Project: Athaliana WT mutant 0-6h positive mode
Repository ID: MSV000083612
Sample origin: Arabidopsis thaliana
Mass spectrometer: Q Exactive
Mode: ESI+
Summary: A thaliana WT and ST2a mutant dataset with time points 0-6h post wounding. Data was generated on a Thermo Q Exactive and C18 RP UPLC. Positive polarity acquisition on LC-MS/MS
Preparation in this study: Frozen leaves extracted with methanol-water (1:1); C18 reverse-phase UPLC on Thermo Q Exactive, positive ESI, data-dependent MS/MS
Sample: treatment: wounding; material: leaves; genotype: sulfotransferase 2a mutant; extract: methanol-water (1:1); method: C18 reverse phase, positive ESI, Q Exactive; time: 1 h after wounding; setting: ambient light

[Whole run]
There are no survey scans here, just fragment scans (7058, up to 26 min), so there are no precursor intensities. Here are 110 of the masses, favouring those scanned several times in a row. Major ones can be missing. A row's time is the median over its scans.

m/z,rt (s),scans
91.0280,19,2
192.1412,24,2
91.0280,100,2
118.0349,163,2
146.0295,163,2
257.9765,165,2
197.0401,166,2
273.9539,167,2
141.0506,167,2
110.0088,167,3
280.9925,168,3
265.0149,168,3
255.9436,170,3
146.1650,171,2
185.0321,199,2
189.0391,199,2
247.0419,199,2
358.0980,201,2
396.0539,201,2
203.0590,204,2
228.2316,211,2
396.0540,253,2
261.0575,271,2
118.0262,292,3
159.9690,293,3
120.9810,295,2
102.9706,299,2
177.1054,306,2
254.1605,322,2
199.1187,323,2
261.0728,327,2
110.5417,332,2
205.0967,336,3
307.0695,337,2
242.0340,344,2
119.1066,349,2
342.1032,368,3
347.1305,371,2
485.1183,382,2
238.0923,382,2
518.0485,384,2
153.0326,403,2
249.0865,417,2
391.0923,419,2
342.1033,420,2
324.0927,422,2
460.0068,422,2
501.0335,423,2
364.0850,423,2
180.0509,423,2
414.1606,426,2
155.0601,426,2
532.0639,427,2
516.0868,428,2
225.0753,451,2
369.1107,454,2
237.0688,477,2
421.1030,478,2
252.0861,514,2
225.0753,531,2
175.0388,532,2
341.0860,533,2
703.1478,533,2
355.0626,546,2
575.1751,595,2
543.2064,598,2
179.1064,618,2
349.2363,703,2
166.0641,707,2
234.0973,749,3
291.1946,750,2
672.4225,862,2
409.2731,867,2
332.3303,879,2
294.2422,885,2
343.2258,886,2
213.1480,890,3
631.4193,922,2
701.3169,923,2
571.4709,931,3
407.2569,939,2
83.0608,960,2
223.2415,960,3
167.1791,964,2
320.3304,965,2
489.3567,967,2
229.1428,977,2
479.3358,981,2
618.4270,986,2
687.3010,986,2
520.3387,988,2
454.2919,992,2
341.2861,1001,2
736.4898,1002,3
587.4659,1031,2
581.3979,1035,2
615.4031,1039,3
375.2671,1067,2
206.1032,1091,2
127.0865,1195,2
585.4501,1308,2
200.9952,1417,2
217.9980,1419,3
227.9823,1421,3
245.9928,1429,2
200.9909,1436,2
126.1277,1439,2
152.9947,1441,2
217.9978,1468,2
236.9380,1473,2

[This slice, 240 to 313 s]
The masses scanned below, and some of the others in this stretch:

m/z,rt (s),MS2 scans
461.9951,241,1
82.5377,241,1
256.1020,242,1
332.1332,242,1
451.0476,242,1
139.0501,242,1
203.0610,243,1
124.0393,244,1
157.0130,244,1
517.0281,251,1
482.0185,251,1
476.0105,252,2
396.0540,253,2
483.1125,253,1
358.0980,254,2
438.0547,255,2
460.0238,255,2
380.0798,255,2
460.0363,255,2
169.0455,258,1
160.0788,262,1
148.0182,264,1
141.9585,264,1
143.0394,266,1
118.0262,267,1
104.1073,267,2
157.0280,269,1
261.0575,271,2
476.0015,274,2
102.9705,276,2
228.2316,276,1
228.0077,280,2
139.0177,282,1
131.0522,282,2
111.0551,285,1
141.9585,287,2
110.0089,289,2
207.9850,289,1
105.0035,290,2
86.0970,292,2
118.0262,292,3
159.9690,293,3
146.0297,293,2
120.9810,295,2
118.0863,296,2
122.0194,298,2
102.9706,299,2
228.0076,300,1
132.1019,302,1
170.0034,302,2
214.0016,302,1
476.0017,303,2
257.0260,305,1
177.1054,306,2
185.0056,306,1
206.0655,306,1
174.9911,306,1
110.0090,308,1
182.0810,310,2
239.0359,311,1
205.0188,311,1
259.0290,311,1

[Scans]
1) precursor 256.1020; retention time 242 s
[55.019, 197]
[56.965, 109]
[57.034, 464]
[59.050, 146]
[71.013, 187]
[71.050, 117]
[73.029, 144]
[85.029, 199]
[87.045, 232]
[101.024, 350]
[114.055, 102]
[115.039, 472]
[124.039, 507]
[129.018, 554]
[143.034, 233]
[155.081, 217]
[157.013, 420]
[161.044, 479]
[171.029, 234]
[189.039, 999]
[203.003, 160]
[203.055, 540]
The ion is C8H18NO8+. Confidence 1.00.
Annotated peaks:
55.019 = C3H3O+
57.034 = C3H5O+ (loss of C5H13NO7)
59.050 = C3H7O+ (loss of C5H11NO7)
71.013 = C3H3O2+
71.050 = C4H7O+ (loss of C4H11NO7)
73.029 = C3H5O2+ (loss of C5H13NO6)
85.029 = C4H5O2+
87.045 = C4H7O2+ (loss of C4H11NO6)
101.024 = C4H5O3+
115.039 = C5H7O3+
129.018 = C5H5O4+
143.034 = C6H7O4+
157.013 = C6H5O5+
161.044 = C6H9O5+
171.029 = C7H7O5+
189.039 = C7H9O6+
203.055 = C8H11O6+ (loss of 2 H2O + NH3)

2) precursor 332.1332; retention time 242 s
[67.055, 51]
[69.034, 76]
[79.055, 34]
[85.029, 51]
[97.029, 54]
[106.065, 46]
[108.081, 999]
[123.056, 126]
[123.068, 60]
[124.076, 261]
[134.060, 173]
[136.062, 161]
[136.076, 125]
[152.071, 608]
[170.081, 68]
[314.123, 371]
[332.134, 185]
The ion is C14H22NO8+. Confidence 1.00. Likely class: Pyridines and derivatives.
Annotated peaks:
67.055 = C5H7+
69.034 = C4H5O+
85.029 = C4H5O2+
97.029 = C5H5O2+
106.065 = C7H8N+
108.081 = C7H10N+
124.076 = C7H10NO+
134.060 = C8H8NO+ (loss of C6H14O7)
136.062 = C4H10NO4+ (loss of C10H12O4)
136.076 = C8H10NO+ (loss of C6H12O7)
152.071 = C8H10NO2+ (loss of C6H12O6)
170.081 = C8H12NO3+ (loss of C6H10O5)
314.123 = C14H20NO7+ (loss of H2O)
332.134 = precursor

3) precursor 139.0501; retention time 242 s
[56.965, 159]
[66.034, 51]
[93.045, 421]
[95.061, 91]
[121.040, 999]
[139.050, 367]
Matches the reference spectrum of Urocanic acid. Formula C6H6N2O2, ion [M+H]+, structure O=C(O)C=Cc1cnc[nH]1. Class: Organoheterocyclic compounds > Azoles.
Annotated peaks:
66.034 = C4H4N+ (loss of C2H3NO2)
93.045 = C5H5N2+ (loss of CH2O2)
95.061 = C5H7N2+ (loss of CO2)
121.040 = C6H5N2O+ (loss of H2O)
139.050 = precursor

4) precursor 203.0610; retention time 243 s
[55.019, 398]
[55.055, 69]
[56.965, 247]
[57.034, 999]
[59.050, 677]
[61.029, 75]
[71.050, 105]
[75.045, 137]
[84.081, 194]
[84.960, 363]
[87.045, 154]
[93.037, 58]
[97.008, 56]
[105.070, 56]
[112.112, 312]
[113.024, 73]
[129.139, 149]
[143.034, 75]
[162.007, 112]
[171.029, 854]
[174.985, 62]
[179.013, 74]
Small ions: 84.081 C5H10N+. Possible markers: 84.081 (lysine or pipecolate immonium). No formula scored well. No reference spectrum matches.

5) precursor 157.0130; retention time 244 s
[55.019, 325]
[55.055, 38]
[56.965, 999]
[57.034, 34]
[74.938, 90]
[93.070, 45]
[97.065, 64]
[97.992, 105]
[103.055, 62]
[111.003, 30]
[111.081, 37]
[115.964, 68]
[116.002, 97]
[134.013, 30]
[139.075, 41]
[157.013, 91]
Tentative composition C6H5O5+. Much of the strong signal is not assigned to this ion.

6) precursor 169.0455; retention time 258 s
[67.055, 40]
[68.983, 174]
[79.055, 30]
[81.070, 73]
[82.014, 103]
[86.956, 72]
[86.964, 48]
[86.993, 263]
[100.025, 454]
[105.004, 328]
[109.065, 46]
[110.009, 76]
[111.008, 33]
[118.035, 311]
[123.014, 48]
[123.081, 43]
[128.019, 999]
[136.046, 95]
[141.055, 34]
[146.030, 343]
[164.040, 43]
Probably not a sample metabolite as such: magnesium adduct ion, MgC5H9N2O3+. Confidence 0.85.

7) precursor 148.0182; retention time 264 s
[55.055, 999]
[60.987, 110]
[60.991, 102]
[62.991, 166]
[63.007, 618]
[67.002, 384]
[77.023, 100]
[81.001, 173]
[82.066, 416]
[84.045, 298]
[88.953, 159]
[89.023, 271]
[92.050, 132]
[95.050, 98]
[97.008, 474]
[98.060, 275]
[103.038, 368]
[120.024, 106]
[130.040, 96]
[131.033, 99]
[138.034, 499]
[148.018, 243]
Precursor loses CO to 120.024. Small ions: 84.045 C4H6NO+, 55.055 C4H7+. Possible markers: 84.045 (glutamate or glutamine fragment). No formula scored well. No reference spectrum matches.

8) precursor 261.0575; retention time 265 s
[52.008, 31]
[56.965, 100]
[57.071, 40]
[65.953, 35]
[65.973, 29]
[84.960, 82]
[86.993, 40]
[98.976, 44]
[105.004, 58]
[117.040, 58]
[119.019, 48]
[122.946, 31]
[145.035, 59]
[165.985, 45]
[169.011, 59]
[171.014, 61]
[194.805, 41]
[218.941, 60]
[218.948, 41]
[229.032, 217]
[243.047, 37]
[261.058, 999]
Tentative composition C8H14NaO8+. This scan alone may not settle the call.

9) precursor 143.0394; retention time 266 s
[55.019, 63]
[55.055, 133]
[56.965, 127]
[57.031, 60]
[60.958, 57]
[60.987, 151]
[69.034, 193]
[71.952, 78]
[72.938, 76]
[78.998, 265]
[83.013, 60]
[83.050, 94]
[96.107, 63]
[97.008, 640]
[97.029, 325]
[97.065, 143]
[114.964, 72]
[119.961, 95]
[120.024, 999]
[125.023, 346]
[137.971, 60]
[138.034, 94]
Small ions: 97.065 C6H9O+, 83.050 C5H7O+, 69.034 C4H5O+, 55.055 C4H7+. No formula scored well. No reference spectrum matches.

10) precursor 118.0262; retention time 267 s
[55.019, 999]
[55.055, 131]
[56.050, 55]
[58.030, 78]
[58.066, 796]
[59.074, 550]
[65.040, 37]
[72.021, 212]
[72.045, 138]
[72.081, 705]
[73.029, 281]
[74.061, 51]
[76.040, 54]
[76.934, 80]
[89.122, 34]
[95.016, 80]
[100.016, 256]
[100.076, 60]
Precursor loses H2O to 100.016, CH2O2 to 72.021. Small ions: 73.029 C3H5O2+, 55.019 C3H3O+. No formula scored well. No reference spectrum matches.

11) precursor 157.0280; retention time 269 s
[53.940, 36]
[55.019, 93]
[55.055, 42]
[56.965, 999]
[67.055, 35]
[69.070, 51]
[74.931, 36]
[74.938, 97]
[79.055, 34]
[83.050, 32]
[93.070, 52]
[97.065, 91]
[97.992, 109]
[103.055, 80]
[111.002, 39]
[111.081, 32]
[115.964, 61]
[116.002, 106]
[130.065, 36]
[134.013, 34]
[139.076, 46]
Small ions: 55.019 C3H3O+. No formula scored well. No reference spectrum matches.

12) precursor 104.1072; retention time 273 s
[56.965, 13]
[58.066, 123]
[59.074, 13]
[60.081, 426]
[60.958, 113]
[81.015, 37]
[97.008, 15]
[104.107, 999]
[M]+ of C5H14NO: Choline, C[N+](C)(C)CCO. Confidence 0.90. Likely class: Organonitrogen compounds.
Annotated peaks:
58.066 = C3H8N+ dimethyliminium
60.081 = C3H10N+ protonated trimethylamine
104.107 = precursor
Chance of each structure for C5H14NO [M]+:
Choline, C[N+](C)(C)CCO 0.90
not listed 0.10

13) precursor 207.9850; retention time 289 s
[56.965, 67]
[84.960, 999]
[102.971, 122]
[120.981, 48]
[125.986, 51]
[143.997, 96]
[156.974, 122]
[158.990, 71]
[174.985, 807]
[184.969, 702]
Reads as inorganic or metal-containing ion. Confidence 0.80.

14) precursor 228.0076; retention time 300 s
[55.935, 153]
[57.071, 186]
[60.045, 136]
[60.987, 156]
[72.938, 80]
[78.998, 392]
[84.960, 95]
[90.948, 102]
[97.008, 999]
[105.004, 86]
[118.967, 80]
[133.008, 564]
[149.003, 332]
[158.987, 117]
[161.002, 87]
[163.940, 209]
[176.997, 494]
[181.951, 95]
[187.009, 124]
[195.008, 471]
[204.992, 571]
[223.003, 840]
No formula scored well. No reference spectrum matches.

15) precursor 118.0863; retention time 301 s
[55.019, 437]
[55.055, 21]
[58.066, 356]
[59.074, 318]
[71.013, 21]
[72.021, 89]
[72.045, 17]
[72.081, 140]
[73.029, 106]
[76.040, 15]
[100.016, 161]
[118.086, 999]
The ion is C5H12NO2+. Confidence 0.99. Likely class: Carboxylic acids and derivatives.
Annotated peaks:
55.019 = C3H3O+
55.055 = C4H7+ (loss of CH5NO2)
58.066 = C3H8N+ (loss of C2H4O2)
72.081 = C4H10N+ (loss of CH2O2)
73.029 = C3H5O2+ (loss of C2H7N)
118.086 = precursor

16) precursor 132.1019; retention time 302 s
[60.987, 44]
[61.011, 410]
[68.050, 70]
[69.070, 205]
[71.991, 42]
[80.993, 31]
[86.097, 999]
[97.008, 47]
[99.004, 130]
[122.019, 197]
Ion C6H14NO2+, likely [M+H]+ of C6H13NO2; structure open. Confidence 0.92. Likely class: Carboxylic acids and derivatives.
Annotated peaks:
68.050 = C4H6N+
69.070 = C5H9+ (loss of CH5NO2)
86.097 = C5H12N+ (loss of CH2O2)
Chance of each structure for C6H13NO2 [M+H]+:
Isoleucine, CCC(C)C(N)C(=O)O 0.29
Leucine, CC(C)CC(N)C(=O)O 0.07
Norleucine, CCCCC(N)C(=O)O 0.03
not listed 0.61

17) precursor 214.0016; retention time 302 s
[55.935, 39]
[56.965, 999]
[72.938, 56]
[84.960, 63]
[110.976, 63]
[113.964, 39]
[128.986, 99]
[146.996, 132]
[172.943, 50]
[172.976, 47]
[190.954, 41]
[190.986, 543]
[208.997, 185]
Reads as inorganic or metal-containing ion. Confidence 0.80.

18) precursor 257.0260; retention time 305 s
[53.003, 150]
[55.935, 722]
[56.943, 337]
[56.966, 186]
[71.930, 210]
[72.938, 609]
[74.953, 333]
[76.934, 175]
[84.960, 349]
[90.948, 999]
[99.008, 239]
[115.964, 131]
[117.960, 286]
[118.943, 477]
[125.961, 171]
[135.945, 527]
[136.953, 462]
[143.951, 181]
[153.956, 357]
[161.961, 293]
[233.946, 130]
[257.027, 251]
Reads as inorganic or metal-containing ion. Confidence 0.65.

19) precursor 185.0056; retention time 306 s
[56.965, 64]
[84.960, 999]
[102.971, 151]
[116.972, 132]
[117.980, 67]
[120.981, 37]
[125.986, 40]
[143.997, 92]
Reads as inorganic or metal-containing ion. Confidence 0.65.

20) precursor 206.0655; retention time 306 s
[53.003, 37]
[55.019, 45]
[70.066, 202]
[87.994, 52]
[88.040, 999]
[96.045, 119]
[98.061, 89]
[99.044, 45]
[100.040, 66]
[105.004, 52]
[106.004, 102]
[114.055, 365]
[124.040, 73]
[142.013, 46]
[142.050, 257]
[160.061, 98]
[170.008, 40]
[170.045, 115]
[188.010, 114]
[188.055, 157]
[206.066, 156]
The ion is C7H12NO6+. Confidence 1.00. Likely class: Carboxylic acids and derivatives.
Annotated peaks:
55.019 = C3H3O+ (loss of C4H9NO5)
70.066 = C4H8N+ (loss of C3H4O6)
88.040 = C3H6NO2+ (loss of C4H6O4)
96.045 = C5H6NO+ (loss of C2H6O5)
98.061 = C5H8NO+ (loss of C2H4O5)
99.044 = C5H7O2+ (loss of C2H5NO4)
100.040 = C4H6NO2+ (loss of C3H6O4)
114.055 = C5H8NO2+ (loss of C2H4O4)
124.040 = C6H6NO2+
142.013 = C5H4NO4+
142.050 = C6H8NO3+ (loss of CH2O2 + H2O)
160.061 = C6H10NO4+ (loss of CH2O2)
170.045 = C7H8NO4+ (loss of 2 H2O)
188.055 = C7H10NO5+ (loss of H2O)
206.066 = precursor

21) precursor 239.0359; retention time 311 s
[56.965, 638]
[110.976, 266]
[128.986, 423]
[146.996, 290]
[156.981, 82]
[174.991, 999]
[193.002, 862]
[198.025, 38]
Probably not a sample metabolite as such: calcium adduct ion, CaC8H11N2O4+. Confidence 0.84.

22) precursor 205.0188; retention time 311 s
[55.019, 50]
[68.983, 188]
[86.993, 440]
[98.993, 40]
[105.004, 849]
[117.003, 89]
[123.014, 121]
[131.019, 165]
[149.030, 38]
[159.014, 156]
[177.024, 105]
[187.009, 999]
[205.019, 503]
Precursor loses H2O to 187.009, CO to 177.024, CH2O2 to 159.014, C2H2O3 to 131.019. Small ions: 55.019 C3H3O+. No formula scored well. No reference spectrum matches.

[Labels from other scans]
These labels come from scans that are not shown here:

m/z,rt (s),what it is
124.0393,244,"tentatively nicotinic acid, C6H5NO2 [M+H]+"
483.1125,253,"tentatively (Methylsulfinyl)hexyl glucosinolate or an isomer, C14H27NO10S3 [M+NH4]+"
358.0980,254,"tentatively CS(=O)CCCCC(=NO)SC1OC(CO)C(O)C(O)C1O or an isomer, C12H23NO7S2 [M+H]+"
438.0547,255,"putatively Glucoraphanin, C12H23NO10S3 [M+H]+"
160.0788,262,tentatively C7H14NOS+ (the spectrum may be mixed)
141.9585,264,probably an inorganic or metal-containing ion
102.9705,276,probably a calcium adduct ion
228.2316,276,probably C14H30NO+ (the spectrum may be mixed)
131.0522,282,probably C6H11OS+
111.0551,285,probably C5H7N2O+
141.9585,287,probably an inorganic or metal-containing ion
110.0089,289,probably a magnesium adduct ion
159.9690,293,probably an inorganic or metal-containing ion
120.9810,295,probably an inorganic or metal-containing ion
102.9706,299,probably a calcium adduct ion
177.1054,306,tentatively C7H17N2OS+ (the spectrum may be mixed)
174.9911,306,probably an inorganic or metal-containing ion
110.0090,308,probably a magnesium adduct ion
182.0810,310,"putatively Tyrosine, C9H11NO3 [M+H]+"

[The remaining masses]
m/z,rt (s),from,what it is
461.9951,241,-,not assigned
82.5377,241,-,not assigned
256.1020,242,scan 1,C8H18NO8+
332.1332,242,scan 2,C14H22NO8+
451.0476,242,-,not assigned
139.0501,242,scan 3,"putatively Urocanic acid, C6H6N2O2 [M+H]+"
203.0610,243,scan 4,not assigned
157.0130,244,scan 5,tentatively C6H5O5+ (the spectrum may be mixed)
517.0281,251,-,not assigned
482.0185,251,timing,probably [M+2Na-H]+ of the molecule that gives 438.0547 (putatively Glucoraphanin)
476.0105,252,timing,probably [M+K]+ of the molecule that gives 438.0547 (putatively Glucoraphanin)
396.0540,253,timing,probably [M+K]+ of the molecule that gives 358.0980 (tentatively CS(=O)CCCCC(=NO)SC1OC(CO)C(O)C(O)C1O or an isomer)
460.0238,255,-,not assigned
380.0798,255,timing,probably [M+Na]+ of the molecule that gives 358.0980 (tentatively CS(=O)CCCCC(=NO)SC1OC(CO)C(O)C(O)C1O or an isomer)
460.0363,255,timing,probably [M+Na]+ of the molecule that gives 438.0547 (putatively Glucoraphanin)
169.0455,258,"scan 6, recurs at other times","probably a magnesium adduct ion (perhaps background, or a peak's tail)"
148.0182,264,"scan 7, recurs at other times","not assigned (perhaps background, or a peak's tail)"
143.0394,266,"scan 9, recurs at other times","not assigned (perhaps background, or a peak's tail)"
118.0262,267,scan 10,not assigned
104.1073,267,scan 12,"Choline, C5H14NO [M]+"
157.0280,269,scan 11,not assigned
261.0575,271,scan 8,tentatively C8H14NaO8+
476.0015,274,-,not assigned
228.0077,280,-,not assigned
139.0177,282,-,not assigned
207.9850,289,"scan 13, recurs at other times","probably an inorganic or metal-containing ion (perhaps background, or a peak's tail)"
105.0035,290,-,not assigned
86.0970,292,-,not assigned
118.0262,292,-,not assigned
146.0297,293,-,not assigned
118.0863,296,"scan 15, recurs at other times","C5H12NO2+ (perhaps background, or a peak's tail)"
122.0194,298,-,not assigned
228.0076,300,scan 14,not assigned
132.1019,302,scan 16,probably C6H13NO2 [M+H]+
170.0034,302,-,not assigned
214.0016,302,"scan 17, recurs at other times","probably an inorganic or metal-containing ion (perhaps background, or a peak's tail)"
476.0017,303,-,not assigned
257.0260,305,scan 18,probably an inorganic or metal-containing ion
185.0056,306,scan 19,probably an inorganic or metal-containing ion
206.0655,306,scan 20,C7H12NO6+
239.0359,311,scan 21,probably a calcium adduct ion
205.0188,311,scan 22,not assigned
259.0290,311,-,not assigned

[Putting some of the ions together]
- At 254 s, 3 masses probably come from one molecule, tentatively CS(=O)CCCCC(=NO)SC1OC(CO)C(O)C(O)C1O or an isomer (C12H23NO7S2): 358.0980 [M+H]+, 380.0798 [M+Na]+ and 396.0540 [M+K]+.
- At 255 s, 4 masses probably come from one molecule, putatively Glucoraphanin (C12H23NO10S3): 438.0547 [M+H]+, 460.0363 [M+Na]+, 476.0105 [M+K]+ and 482.0185 [M+2Na-H]+.